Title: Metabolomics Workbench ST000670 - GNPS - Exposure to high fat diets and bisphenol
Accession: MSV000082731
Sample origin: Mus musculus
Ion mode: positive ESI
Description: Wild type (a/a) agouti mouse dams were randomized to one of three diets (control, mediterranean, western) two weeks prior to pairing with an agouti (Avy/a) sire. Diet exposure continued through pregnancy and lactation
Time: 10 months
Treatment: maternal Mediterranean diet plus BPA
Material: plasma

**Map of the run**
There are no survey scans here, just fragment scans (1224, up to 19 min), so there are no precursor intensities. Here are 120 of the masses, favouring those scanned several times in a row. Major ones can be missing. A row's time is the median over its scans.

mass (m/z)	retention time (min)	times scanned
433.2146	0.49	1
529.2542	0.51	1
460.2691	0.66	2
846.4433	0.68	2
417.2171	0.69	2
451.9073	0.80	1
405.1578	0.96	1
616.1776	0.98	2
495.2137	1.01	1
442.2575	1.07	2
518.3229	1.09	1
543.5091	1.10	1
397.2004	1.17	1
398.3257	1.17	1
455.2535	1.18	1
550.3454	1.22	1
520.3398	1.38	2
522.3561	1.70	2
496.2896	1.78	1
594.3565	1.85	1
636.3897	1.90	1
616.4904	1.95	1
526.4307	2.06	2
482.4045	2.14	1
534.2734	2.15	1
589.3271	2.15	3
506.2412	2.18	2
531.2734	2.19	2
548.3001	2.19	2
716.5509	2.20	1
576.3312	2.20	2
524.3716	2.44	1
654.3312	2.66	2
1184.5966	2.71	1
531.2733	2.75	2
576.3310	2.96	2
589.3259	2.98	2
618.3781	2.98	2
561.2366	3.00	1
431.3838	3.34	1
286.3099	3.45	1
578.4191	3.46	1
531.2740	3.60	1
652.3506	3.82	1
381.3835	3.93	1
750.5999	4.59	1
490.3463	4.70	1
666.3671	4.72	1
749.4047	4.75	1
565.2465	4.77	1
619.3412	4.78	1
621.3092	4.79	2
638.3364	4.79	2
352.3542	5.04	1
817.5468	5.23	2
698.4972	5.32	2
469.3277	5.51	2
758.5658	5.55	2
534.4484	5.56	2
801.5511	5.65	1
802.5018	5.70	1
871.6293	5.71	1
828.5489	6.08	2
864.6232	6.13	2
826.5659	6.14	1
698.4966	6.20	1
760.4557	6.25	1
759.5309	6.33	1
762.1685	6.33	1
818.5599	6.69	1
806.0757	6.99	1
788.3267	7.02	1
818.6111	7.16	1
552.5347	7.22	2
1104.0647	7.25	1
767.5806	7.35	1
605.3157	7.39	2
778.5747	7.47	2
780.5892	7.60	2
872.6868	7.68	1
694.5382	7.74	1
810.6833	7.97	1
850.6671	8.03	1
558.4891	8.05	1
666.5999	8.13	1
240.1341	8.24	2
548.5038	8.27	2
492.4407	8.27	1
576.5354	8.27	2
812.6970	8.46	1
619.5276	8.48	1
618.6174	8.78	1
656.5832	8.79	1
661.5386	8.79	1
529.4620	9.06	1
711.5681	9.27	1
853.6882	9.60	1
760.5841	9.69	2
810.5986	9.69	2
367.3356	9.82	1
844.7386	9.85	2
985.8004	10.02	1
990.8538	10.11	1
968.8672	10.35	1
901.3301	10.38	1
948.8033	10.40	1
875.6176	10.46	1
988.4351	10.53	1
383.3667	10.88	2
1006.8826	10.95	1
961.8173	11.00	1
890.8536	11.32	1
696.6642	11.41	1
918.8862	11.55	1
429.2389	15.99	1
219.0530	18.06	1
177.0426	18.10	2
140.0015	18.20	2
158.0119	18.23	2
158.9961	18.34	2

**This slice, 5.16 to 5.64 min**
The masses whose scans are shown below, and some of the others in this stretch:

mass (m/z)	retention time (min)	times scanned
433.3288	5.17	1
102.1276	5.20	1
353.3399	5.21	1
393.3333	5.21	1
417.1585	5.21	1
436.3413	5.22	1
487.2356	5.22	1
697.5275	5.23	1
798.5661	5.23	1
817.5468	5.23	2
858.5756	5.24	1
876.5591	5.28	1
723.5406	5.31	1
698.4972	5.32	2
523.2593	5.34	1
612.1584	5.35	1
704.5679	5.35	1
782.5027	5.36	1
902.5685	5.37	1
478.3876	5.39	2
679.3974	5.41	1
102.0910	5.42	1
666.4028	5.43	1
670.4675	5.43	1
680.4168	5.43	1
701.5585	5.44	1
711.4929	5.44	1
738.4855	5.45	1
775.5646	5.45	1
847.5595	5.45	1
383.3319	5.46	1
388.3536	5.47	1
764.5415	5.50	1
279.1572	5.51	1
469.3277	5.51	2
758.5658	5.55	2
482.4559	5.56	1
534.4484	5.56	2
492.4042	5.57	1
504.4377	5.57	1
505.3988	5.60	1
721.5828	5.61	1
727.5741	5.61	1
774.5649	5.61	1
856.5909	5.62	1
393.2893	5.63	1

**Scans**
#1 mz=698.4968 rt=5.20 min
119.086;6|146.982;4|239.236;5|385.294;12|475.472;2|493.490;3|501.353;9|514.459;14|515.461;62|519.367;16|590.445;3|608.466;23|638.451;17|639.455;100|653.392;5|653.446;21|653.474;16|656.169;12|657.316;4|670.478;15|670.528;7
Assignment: Losses from the precursor: CH3NO to 653.474. By mass alone: 119.086 C9H11+.

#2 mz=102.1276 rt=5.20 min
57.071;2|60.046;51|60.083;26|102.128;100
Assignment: Ion formula probably C6H16N+.

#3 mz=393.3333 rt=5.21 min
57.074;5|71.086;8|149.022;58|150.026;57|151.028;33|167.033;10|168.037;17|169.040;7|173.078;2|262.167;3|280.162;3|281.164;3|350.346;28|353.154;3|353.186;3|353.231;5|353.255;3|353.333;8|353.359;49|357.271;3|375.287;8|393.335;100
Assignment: Ion formula probably C25H45O3+. May be an in-source fragment. Much of the strong signal is not assigned to this ion.

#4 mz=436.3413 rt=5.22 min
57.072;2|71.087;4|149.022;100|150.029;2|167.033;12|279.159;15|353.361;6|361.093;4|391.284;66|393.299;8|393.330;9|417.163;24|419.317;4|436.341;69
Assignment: Ion C26H46NO4+, likely [M+NH4]+ of C26H42O4; structure open. (p = 0.92).
Assigned peaks:
  436.341 C26H46NO4+ precursor
  419.317 C26H43O4+ (NH3 lost)
  393.299 C24H41O4+ (C2H5N lost)
  391.284 C24H39O4+ (C2H7N lost)
  279.159 C16H23O4+
  167.033 C8H7O4+
  149.022 C8H5O3+

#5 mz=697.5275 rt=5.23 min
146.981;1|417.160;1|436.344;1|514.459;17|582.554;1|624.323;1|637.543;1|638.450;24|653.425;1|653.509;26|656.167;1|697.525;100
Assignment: Ion C37H75N2NaO6P+, likely [M+Na]+ of C37H75N2O6P; structure open. (p = 0.83). Likely class: Sphingolipids. A better scan would help confirm this.
Assigned peaks:
  697.525 C37H75N2NaO6P+ precursor
  638.450 C34H66NNaO6P+ (C3H9N lost)
  146.981 C2H5NaO4P+

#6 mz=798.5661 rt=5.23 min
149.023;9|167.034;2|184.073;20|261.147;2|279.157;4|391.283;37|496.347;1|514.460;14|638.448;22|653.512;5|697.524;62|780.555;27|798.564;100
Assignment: Ion formula probably C44H81NO9P+. (p = 0.84).
Assigned peaks:
  798.564 C44H81NO9P+ precursor
  780.555 C44H79NO8P+ (H2O lost)
  638.448 C36H65NO6P+
  514.460 C34H60NO2+
  391.283 C24H39O4+
  279.157 C16H23O4+
  184.073 C5H15NO4P+
  149.023 C8H5O3+

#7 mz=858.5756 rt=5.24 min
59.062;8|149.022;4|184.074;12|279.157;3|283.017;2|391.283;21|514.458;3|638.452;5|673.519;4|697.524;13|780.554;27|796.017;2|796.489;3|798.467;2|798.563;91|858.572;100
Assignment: Ion formula probably C50H76N5O7+. This ion alone may not settle the call. (p = 0.69).
Assigned peaks:
  858.572 C50H76N5O7+ precursor
  780.554 C46H74N3O7+ (C4H2N2 lost)

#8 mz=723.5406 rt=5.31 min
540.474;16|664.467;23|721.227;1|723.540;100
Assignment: A weak lead: SM 34:2;O2, C39H77N2O6P, [M+Na]+. (p = 0.56).
Assigned peaks:
  723.540 C39H77N2NaO6P+ precursor
  664.467 C36H68NNaO6P+ (C3H9N lost)

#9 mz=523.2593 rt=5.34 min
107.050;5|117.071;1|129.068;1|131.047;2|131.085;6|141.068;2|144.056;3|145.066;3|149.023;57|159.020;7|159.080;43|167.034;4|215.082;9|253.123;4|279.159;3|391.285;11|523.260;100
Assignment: Ion formula probably C31H40O5P+.

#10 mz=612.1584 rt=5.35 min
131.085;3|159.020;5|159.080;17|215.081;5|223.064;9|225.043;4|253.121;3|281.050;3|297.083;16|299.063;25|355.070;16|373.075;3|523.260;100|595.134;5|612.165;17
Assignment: Likely siloxane background ion. A better scan would help confirm this. (p = 0.92)

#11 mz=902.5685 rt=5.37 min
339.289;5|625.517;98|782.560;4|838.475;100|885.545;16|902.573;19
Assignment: Ion formula C47H85NO13P+; adduct and structure open. (p = 0.98).
Assigned peaks:
  902.573 C47H85NO13P+ precursor
  885.545 C47H82O13P+ (NH3 lost)
  339.289 C21H39O3+

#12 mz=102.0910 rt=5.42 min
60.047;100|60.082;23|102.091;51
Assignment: Ion formula probably C5H12NO+.

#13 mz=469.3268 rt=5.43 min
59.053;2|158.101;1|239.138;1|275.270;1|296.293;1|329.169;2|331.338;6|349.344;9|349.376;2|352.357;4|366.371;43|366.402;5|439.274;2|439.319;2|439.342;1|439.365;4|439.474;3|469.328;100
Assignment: Ion formula probably C28H46NaO4+. This ion alone may not settle the call.

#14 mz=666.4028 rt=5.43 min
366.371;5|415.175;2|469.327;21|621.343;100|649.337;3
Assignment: Losses from the precursor: C2H7N to 621.343. Ranked ion formulas (unconfirmed): C39H56NO8+, score 0.12.

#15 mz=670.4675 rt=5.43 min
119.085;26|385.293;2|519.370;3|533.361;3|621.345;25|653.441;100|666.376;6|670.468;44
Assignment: Ion C40H64NO7+, likely [M+NH4]+ of C40H60O7; structure open. (p = 0.76).
Assigned peaks:
  670.468 C40H64NO7+ precursor
  653.441 C40H61O7+ (NH3 lost)
  119.085 C9H11+

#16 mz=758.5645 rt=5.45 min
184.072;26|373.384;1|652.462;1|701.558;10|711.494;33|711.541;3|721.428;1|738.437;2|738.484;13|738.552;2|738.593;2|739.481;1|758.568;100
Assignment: Ion formula probably C42H81NO8P+. A better scan would help confirm this.

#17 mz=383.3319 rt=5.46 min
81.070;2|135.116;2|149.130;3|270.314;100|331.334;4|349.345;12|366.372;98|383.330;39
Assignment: Ion formula probably C27H43O+. The call may need more than this one scan. Much of the strong signal is not assigned to this ion.

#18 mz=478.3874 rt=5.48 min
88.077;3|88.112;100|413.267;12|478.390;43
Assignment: Ion formula probably C29H52NO4+. A better scan would help confirm this. (p = 0.75)

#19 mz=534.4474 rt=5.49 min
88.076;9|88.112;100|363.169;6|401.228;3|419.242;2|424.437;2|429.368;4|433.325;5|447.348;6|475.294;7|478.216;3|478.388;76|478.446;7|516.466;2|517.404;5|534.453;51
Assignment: Ion formula probably C33H60NO4+. A better scan would help confirm this. (p = 0.70).
Assigned peaks:
  534.453 C33H60NO4+ precursor
  478.388 C29H52NO4+ (C4H8 lost)
  447.348 C28H47O4+ (C5H13N lost)
  88.112 C5H14N+
  88.076 C4H10NO+

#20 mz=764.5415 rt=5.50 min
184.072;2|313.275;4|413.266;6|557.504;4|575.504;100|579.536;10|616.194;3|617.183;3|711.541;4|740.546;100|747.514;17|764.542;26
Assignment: Ion formula probably C40H79NO10P+. (p = 0.85).
Assigned peaks:
  764.542 C40H79NO10P+ precursor
  747.514 C40H76O10P+ (NH3 lost)
  579.536 C37H71O4+
  575.504 C37H67O4+

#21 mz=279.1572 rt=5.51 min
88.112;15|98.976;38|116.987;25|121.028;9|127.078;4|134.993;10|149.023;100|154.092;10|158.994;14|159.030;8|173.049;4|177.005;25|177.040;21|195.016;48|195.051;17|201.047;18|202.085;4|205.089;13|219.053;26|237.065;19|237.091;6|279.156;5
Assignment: Ion formula C16H23O4+; adduct and structure open. May be an in-source fragment. Much of the strong signal is not assigned to this ion.

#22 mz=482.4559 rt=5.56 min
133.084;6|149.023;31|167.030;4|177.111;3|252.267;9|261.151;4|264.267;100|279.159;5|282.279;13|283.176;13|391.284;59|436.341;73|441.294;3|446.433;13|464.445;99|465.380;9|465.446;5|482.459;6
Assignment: [M+H]+ of Cer 18:1;O2/12:0, C30H59NO3 (rule-based lipid annotation). Double-bond positions are not determined.
Assigned peaks:
  482.459 C30H60NO3+ precursor
  464.445 C30H58NO2+ (H2O lost)
  446.433 C30H56NO+ (2 H2O lost)
  282.279 C18H36NO+
  264.267 C18H34N+
  252.267 C17H34N+

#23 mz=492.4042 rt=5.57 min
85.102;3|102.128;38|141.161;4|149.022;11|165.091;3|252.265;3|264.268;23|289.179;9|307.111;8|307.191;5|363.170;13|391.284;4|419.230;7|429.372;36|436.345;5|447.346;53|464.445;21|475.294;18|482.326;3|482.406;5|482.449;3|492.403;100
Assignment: Losses from the precursor: C2H7N to 447.346. Ranked ion formulas (unconfirmed): C30H54NO4+, score 0.53. If right, neutral C30H53NO4, [M+H]+. Assuming C30H54NO4+: assigned ions: 447.346 C28H47O4+, 436.345 C26H46NO4+, 429.372 C29H49O2+, 391.284 C24H39O4+, 307.191 C18H27O4+, 264.268 C18H34N+, 165.091 C10H13O2+, 149.022 C8H5O3+, 102.128 C6H16N+, 85.102 C6H13+.

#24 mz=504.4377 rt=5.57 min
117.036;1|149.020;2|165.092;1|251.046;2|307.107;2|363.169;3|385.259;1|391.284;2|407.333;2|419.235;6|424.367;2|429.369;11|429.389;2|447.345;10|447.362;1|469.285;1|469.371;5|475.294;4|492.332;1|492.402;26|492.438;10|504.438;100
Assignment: Comes out with scan 22, and together they fit one molecule, C30H59NO3, as [M+H]+ there and [M+Na]+ here. That would make the ion C30H59NNaO3+.

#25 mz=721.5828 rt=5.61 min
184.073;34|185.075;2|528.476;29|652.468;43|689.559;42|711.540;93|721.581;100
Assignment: Ion formula probably C39H82N2O7P+. A better scan would help confirm this.

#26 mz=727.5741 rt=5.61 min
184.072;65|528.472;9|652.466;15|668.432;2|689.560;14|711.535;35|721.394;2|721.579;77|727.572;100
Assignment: Fragments are those of a sphingomyelin. Mass fits SM 36:3;O2, C41H79N2O6P, as [M+H]+. Sum composition; the individual chains are not resolved.
Assigned peaks:
  727.572 C41H80N2O6P+ precursor
  689.560 C38H78N2O6P+ (C3H2 lost)
  184.072 C5H15NO4P+

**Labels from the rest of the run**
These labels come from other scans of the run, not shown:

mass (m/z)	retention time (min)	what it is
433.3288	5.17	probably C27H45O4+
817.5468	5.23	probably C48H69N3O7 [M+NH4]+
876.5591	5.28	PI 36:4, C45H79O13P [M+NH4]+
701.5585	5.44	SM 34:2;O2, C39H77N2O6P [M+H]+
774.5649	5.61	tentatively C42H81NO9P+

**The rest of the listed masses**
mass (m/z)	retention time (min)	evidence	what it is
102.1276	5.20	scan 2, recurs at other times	tentatively C6H16N+ (perhaps background, or a peak's tail)
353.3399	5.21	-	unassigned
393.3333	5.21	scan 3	tentatively C25H45O3+ (the spectrum may be mixed)
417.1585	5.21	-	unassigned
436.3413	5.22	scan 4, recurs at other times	probably C26H42O4 [M+NH4]+ (perhaps background, or a peak's tail)
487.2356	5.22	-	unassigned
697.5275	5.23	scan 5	probably C37H75N2O6P [M+Na]+
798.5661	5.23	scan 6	tentatively C44H81NO9P+
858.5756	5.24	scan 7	tentatively C50H76N5O7+
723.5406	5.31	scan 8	tentatively SM 34:2;O2, C39H77N2O6P [M+Na]+
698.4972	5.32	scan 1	unassigned
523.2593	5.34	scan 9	tentatively C31H40O5P+
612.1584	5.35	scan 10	probably a siloxane background ion
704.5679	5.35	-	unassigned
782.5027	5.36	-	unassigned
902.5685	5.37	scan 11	C47H85NO13P+
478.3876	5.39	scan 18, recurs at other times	tentatively C29H52NO4+ (perhaps background, or a peak's tail)
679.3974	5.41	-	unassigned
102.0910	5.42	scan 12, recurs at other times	tentatively C5H12NO+ (perhaps background, or a peak's tail)
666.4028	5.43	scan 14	unassigned
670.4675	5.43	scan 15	probably C40H60O7 [M+NH4]+
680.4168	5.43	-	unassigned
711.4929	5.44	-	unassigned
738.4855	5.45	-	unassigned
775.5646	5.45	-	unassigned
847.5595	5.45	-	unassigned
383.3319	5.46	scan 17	tentatively C27H43O+ (the spectrum may be mixed)
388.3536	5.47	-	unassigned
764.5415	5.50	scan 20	tentatively C40H79NO10P+
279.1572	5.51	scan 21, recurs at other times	probably C16H23O4+ (the spectrum may be mixed) (perhaps background, or a peak's tail)
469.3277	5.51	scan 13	tentatively C28H46NaO4+
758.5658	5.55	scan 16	tentatively C42H81NO8P+
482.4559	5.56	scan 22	Cer 18:1;O2/12:0, C30H59NO3 [M+H]+
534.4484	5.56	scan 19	tentatively C33H60NO4+
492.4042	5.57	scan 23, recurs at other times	unassigned (perhaps background, or a peak's tail)
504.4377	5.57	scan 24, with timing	probably [M+Na]+ of the molecule that gives 482.4559 (Cer 18:1;O2/12:0)
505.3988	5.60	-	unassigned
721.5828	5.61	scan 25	tentatively C39H82N2O7P+
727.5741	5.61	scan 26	SM 36:3;O2, C41H79N2O6P [M+H]+
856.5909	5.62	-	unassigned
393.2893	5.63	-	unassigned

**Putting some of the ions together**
- At 5.56 min, 2 masses probably come from one molecule, Cer 18:1;O2/12:0 (C30H59NO3): 482.4559 [M+H]+ and 504.4377 [M+Na]+.